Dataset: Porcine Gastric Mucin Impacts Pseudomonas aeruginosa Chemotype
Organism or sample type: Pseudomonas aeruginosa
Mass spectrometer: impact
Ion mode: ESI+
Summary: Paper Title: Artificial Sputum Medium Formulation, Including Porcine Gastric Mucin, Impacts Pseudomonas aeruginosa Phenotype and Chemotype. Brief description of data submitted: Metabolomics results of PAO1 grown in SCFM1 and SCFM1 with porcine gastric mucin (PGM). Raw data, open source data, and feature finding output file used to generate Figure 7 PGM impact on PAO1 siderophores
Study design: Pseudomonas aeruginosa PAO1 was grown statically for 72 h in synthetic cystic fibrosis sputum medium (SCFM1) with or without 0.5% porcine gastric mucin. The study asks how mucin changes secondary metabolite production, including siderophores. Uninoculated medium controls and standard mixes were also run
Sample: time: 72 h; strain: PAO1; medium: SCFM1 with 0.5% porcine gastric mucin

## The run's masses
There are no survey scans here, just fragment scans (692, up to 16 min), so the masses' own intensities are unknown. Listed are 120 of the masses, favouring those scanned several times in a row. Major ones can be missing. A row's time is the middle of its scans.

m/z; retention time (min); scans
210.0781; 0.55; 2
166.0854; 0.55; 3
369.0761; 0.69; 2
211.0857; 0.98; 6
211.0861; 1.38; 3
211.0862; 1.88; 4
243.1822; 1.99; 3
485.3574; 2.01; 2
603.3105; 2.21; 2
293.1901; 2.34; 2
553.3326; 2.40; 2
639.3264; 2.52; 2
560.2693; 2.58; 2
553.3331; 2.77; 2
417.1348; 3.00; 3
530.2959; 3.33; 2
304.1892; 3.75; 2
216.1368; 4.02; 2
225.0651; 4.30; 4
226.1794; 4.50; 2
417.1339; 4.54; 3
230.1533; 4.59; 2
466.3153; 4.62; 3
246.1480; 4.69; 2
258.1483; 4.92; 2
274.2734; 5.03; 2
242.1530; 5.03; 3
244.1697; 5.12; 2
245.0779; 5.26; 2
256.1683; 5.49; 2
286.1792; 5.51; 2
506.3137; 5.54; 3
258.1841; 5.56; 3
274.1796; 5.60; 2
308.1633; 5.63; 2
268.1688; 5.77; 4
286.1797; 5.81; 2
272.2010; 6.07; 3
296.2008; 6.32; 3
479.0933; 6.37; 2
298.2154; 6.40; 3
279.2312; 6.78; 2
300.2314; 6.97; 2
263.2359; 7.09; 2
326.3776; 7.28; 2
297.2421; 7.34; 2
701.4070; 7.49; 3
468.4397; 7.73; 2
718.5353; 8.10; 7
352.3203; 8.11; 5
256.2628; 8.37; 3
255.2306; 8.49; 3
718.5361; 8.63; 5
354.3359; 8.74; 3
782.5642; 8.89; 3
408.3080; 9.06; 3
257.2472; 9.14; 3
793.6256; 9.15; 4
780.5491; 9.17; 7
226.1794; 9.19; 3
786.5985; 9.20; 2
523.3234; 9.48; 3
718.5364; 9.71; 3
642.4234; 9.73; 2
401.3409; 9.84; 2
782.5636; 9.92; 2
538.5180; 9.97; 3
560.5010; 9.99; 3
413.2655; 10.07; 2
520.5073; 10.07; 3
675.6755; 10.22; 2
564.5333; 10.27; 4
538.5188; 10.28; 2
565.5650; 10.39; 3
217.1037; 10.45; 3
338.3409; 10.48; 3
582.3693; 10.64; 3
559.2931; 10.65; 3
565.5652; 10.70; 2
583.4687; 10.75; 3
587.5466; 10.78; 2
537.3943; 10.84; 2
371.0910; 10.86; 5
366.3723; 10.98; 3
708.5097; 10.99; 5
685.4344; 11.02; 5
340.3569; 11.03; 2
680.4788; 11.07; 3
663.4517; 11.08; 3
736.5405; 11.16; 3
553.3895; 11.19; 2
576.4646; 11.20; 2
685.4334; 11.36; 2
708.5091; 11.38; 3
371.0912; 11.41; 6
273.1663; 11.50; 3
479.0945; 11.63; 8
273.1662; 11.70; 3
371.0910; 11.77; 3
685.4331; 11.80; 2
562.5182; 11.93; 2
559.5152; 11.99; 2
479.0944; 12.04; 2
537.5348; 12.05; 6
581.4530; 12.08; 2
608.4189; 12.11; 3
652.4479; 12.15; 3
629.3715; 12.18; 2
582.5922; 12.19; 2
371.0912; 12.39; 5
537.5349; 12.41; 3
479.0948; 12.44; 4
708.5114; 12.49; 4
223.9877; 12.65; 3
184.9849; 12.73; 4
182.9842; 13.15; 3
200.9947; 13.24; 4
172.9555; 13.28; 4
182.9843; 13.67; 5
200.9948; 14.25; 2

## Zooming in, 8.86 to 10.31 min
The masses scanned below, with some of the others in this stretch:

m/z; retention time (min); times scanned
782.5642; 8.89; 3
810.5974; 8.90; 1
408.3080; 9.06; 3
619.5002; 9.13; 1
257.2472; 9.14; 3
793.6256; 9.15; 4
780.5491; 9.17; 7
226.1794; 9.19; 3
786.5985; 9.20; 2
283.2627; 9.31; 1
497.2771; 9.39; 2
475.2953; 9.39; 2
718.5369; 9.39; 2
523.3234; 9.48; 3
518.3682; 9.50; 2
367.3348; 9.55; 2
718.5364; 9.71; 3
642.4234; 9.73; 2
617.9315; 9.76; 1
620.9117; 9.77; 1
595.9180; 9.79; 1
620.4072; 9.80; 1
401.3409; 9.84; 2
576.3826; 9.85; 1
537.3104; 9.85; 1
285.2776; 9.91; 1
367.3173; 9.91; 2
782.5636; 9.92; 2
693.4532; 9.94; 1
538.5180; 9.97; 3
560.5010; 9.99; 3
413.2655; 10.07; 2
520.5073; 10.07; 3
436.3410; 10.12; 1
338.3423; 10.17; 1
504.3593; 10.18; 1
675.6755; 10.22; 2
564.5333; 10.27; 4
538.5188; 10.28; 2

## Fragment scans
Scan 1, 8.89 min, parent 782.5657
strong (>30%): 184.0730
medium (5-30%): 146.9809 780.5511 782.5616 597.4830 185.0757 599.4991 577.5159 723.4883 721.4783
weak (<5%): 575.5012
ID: Ion formula probably C44H81NO8P+. Confidence 0.70. Likely class: Glycerophospholipids.
Annotated peaks:
184.0730: C5H15NO4P+
577.5159: C37H69O4+
599.4991: C39H67O4+
782.5616: C44H81NO8P+ (precursor)

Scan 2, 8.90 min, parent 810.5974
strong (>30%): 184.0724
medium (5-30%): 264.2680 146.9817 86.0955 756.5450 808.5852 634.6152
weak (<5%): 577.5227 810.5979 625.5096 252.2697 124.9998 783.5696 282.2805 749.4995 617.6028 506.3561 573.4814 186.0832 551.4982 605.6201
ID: Lipid PC 38:4 (C46H84NO8P, [M+H]+); chains and positions are not fixed. Confidence 0.90.
Annotated peaks:
86.0955: C5H12N+
184.0724: C5H15NO4P+
264.2680: C18H34N+
810.5979: C46H85NO8P+ (precursor)

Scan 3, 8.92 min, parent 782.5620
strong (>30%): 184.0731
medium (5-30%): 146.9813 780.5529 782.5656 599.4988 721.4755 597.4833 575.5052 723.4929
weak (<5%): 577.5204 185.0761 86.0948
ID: Ion formula probably C44H81NO8P+. Confidence 0.70.
Annotated peaks:
184.0731: C5H15NO4P+
599.4988: C39H67O4+
723.4929: C41H72O8P+ (loss of C3H9N)
782.5656: C44H81NO8P+ (precursor)

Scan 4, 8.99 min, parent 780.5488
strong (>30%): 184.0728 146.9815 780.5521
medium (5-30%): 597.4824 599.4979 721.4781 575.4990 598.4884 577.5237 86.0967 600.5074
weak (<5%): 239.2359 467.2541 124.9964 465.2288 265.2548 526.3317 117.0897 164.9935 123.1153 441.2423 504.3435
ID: Ion formula probably C42H80NNaO8P+. Confidence 0.64. Likely class: Glycerophospholipids.
Annotated peaks:
86.0967: C5H12N+
146.9815: C2H5NaO4P+
239.2359: C16H31O+
598.4884: C33H70NNaO4P+
599.4979: C37H68NaO4+
721.4781: C39H71NaO8P+ (loss of C3H9N)
780.5521: C42H80NNaO8P+ (precursor)

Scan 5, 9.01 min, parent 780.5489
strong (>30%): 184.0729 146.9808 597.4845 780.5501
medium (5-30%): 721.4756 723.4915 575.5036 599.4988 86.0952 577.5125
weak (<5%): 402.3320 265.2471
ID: Ion formula probably C42H80NNaO8P+. Confidence 0.62. Likely class: Glycerophospholipids.
Annotated peaks:
86.0952: C5H12N+
146.9808: C2H5NaO4P+
575.5036: C37H67O4+
577.5125: C35H70NaO4+
721.4756: C39H71NaO8P+ (loss of C3H9N)
723.4915: C39H73NaO8P+ (loss of C3H7N)
780.5501: C42H80NNaO8P+ (precursor)

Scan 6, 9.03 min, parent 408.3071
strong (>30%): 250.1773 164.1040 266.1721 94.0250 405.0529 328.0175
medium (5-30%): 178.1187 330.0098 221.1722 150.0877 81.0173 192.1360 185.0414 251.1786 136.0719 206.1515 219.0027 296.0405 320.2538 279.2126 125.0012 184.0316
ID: C22H43NNaO4+; most likely C22H43NO4 as [M+Na]+. No structure assigned. This scan alone may not settle the call. Confidence 0.71.
Annotated peaks:
150.0877: C7H13NNaO+
164.1040: C8H15NNaO+
192.1360: C10H19NNaO+
206.1515: C11H21NNaO+
250.1773: C13H25NNaO2+
266.1721: C13H25NNaO3+
320.2538: C18H35NNaO2+ (loss of C4H8O2)

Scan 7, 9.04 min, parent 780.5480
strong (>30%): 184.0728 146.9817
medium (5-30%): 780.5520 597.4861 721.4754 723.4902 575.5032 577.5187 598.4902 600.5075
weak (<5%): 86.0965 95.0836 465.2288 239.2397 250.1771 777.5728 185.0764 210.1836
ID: Composition C42H80NNaO8P+; not identified further. Confidence 0.98. Likely class: Glycerophospholipids.
Annotated peaks:
86.0965: C5H12N+
146.9817: C2H5NaO4P+
575.5032: C37H67O4+
577.5187: C37H69O4+
721.4754: C39H71NaO8P+ (loss of C3H9N)
723.4902: C39H73NaO8P+ (loss of C3H7N)
780.5520: C42H80NNaO8P+ (precursor)

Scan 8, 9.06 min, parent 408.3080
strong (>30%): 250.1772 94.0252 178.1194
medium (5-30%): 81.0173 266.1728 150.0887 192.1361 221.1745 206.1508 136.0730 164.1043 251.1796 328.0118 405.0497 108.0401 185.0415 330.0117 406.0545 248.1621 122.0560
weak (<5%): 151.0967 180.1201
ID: C22H43NNaO4+; most likely C22H43NO4 as [M+Na]+. No structure assigned. This scan alone may not settle the call. Confidence 0.71.
Annotated peaks:
94.0252: C3H5NNaO+
136.0730: C6H11NNaO+
150.0887: C7H13NNaO+
164.1043: C8H15NNaO+
178.1194: C9H17NNaO+
192.1361: C10H19NNaO+
206.1508: C11H21NNaO+
221.1745: C11H25O4+
248.1621: C13H23NNaO2+
250.1772: C13H25NNaO2+
266.1728: C13H25NNaO3+

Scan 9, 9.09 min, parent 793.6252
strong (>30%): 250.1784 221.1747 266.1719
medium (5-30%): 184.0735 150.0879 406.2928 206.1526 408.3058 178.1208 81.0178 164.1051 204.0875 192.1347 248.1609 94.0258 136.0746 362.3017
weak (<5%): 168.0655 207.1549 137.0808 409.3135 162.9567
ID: Ion formula probably C44H86N2NaO8+. This ion alone may not settle the call. Confidence 0.60.
Annotated peaks:
94.0258: C3H5NNaO+
136.0746: C8H10NO+
137.0808: C5H13O4+
150.0879: C7H13NNaO+
164.1051: C8H15NNaO+
168.0655: C8H10NO3+
192.1347: C10H19NNaO+
206.1526: C13H20NO+
221.1747: C11H25O4+
248.1609: C13H23NNaO2+
266.1719: C13H25NNaO3+
362.3017: C21H41NNaO2+
408.3058: C22H43NNaO4+

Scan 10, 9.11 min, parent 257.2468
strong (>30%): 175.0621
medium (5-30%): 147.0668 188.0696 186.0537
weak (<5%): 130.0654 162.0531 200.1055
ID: Ion formula probably C16H33O2+. This scan alone may not settle the call. Some main peaks are unassigned, so the spectrum may be mixed.

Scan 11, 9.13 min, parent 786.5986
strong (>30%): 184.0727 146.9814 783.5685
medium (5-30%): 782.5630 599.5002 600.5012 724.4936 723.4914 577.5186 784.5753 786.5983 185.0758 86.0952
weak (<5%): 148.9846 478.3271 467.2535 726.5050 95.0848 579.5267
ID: Composition C44H85NO8P+; not identified further. Some main peaks are unassigned, so the spectrum may be mixed.

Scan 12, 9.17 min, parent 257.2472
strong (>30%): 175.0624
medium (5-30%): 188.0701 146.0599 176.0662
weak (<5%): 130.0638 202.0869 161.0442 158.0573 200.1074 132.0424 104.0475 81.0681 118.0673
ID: C16H33O2+; most likely C16H32O2 as [M+H]+. No structure assigned. Some main peaks are unassigned, so the spectrum may be mixed.

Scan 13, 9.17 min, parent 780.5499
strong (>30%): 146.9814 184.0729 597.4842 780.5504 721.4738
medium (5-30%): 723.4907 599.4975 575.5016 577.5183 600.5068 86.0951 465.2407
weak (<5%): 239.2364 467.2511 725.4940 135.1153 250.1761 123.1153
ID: A weak lead: PC 34:2, C42H80NO8P, [M+Na]+. Confidence 0.58.
Annotated peaks:
146.9814: C2H5NaO4P+
577.5183: C37H69O4+
599.4975: C37H68NaO4+
721.4738: C39H71NaO8P+ (loss of C3H9N)
723.4907: C39H73NaO8P+ (loss of C3H7N)
780.5504: C42H80NNaO8P+ (precursor)

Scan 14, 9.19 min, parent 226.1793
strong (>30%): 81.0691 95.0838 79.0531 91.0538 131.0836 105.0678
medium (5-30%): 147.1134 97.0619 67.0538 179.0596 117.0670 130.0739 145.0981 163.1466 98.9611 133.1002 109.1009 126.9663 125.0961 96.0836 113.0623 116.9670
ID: Ion formula probably C13H24NO2+. This spectrum alone may not be enough to confirm it. Some main peaks are unassigned, so the spectrum may be mixed.

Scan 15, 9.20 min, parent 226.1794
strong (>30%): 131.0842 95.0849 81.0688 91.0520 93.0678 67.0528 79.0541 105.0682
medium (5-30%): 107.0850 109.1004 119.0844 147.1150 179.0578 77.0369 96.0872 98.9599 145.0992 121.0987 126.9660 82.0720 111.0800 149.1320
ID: Fragments with one fitting formula: 149.1320 C11H17+, 109.1004 C8H13+, 107.0850 C8H11+, 95.0849 C7H11+, 81.0688 C6H9+, 79.0541 C6H7+.

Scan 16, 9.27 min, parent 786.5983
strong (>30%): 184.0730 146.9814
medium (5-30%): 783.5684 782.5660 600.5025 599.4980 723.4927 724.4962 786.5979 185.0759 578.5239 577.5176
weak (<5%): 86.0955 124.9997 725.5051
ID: Composition C44H85NO8P+; not identified further.

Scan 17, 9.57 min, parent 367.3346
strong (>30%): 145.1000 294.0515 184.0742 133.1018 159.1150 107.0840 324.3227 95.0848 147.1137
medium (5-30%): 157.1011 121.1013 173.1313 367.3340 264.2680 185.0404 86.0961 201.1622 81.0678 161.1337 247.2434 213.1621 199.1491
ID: Fragments with one fitting formula: 173.1313 C13H17+, 157.1011 C12H13+, 145.1000 C11H13+, 121.1013 C9H13+, 95.0848 C7H11+, 86.0961 C5H12N+.

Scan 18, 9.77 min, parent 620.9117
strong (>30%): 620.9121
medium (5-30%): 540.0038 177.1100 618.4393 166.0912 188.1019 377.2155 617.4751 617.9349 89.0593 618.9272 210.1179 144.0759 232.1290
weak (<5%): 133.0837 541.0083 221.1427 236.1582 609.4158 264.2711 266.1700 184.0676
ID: Fragments with one fitting formula: 144.0759 C5H10N3O2+, 89.0593 C4H9O2+. Possible markers: 89.0593 (polyethylene glycol unit).

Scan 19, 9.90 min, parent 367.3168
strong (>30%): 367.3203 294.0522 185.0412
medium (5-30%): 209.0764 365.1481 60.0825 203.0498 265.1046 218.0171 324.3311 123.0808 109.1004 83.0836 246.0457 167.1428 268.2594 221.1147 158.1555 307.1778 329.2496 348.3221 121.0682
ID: Fragments with one fitting formula: 167.1428 C11H19O+, 123.0808 C8H11O+, 109.1004 C8H13+.

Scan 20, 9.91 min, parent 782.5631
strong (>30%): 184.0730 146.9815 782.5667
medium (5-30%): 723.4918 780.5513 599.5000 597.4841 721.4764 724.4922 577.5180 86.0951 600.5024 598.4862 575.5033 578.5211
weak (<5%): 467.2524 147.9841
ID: Ion formula probably C44H81NO8P+. Confidence 0.70. Likely class: Glycerophospholipids.
Annotated peaks:
184.0730: C5H15NO4P+
575.5033: C37H67O4+
577.5180: C37H69O4+
599.5000: C39H67O4+
723.4918: C41H72O8P+ (loss of C3H9N)
782.5667: C44H81NO8P+ (precursor)

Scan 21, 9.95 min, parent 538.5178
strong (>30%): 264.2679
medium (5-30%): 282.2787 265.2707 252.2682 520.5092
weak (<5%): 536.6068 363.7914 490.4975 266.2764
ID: [M+H]+ of Cer 18:1;O2/16:0, C34H67NO3 (rule-based lipid annotation).
Annotated peaks:
252.2682: C17H34N+
264.2679: C18H34N+
282.2787: C18H36NO+
520.5092: C34H66NO2+ (loss of H2O)

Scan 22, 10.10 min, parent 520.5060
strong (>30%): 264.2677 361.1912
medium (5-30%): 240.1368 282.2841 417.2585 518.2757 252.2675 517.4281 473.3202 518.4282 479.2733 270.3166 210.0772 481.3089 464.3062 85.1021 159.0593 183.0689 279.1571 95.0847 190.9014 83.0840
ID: ceramide; Cer 18:1;O2/16:0; C34H67NO3; [M+H-H2O]+.
Annotated peaks:
95.0847: C7H11+
252.2675: C17H34N+
264.2677: C18H34N+

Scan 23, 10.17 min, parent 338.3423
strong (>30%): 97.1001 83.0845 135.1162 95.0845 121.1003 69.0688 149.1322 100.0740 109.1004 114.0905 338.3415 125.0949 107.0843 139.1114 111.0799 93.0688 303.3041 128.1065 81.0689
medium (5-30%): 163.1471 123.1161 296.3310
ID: Composition C22H44NO+; not identified further. Confidence 1.00. Likely class: Fatty Acyls.
Annotated peaks:
69.0688: C5H9+
81.0689: C6H9+
83.0845: C6H11+
93.0688: C7H9+
95.0845: C7H11+
97.1001: C7H13+
107.0843: C8H11+
109.1004: C8H13+
111.0799: C7H11O+
114.0905: C6H12NO+
121.1003: C9H13+
123.1161: C9H15+
125.0949: C8H13O+
128.1065: C7H14NO+
135.1162: C10H15+
139.1114: C9H15O+
149.1322: C11H17+
163.1471: C12H19+
296.3310: C20H42N+ (loss of C2H2O)
303.3041: C22H39+ (loss of H2O + NH3)
338.3415: C22H44NO+ (precursor)

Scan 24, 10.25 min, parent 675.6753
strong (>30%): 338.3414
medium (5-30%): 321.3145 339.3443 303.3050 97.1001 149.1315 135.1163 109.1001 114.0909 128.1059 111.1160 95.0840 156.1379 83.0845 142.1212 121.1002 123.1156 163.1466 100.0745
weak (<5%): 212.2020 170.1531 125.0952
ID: Composition C44H87N2O2+; not identified further. Confidence 0.99.
Annotated peaks:
83.0845: C6H11+
97.1001: C7H13+
100.0745: C5H10NO+
109.1001: C8H13+
111.1160: C8H15+
114.0909: C6H12NO+
121.1002: C9H13+
123.1156: C9H15+
125.0952: C8H13O+
128.1059: C7H14NO+
135.1163: C10H15+
149.1315: C11H17+
156.1379: C9H18NO+
170.1531: C10H20NO+
303.3050: C22H39+
321.3145: C22H41O+
338.3414: C22H44NO+

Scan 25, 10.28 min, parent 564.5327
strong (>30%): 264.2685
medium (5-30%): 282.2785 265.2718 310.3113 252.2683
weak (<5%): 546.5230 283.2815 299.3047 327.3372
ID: [M+H]+ of Cer 18:1;O2/18:1, C36H69NO3 (rule-based lipid annotation).
Annotated peaks:
252.2683: C17H34N+
264.2685: C18H34N+
282.2785: C18H36NO+
546.5230: C36H68NO2+ (loss of H2O)

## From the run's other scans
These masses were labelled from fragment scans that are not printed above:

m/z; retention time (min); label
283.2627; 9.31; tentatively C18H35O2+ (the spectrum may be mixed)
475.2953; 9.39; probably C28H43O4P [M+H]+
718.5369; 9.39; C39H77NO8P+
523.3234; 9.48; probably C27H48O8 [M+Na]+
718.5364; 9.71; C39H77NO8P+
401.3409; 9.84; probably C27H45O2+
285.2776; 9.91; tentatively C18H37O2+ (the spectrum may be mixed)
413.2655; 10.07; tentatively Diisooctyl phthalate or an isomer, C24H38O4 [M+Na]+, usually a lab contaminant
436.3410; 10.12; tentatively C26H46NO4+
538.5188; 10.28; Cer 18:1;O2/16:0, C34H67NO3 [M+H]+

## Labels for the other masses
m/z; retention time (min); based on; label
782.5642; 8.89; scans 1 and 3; tentatively C44H81NO8P+
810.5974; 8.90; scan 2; PC 38:4, C46H84NO8P [M+H]+
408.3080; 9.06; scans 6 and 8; probably C22H43NO4 [M+Na]+
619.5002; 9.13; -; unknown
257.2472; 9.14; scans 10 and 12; probably C16H32O2 [M+H]+ (the spectrum may be mixed)
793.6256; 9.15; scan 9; tentatively C44H86N2NaO8+
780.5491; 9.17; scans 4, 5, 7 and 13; tentatively PC 34:2, C42H80NO8P [M+Na]+
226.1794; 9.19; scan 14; tentatively C13H24NO2+ (the spectrum may be mixed)
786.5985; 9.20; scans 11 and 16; probably C44H85NO8P+ (the spectrum may be mixed)
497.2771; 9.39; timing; probably [M+Na]+ of the molecule that gives 475.2953 (C28H43O4P)
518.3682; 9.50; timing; probably [M+NH4]+ of the molecule that gives 523.3234 (C27H48O8)
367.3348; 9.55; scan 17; unknown
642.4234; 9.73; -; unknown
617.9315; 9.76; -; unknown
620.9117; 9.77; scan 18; unknown
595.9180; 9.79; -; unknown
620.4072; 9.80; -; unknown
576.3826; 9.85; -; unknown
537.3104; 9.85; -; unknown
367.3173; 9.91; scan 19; unknown
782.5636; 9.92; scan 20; tentatively C44H81NO8P+
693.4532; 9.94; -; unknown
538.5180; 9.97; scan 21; Cer 18:1;O2/16:0, C34H67NO3 [M+H]+
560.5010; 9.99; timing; probably [M+Na]+ of the molecule that gives 538.5180 (Cer 18:1;O2/16:0)
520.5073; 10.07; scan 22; Cer 18:1;O2/16:0, C34H67NO3 [M+H-H2O]+
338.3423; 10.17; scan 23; C22H44NO+
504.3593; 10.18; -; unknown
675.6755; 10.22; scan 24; C44H87N2O2+
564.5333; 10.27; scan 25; Cer 18:1;O2/18:1, C36H69NO3 [M+H]+

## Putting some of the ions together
- At 9.39 min, 2 masses probably come from one molecule, C28H43O4P: 475.2953 [M+H]+ and 497.2771 [M+Na]+.
- At 9.48 min, 2 masses probably come from one molecule, C27H48O8: 523.3234 [M+Na]+ and 518.3682 [M+NH4]+.
- At 9.97 min, 2 masses probably come from one molecule, Cer 18:1;O2/16:0 (C34H67NO3): 538.5180 [M+H]+ and 560.5010 [M+Na]+.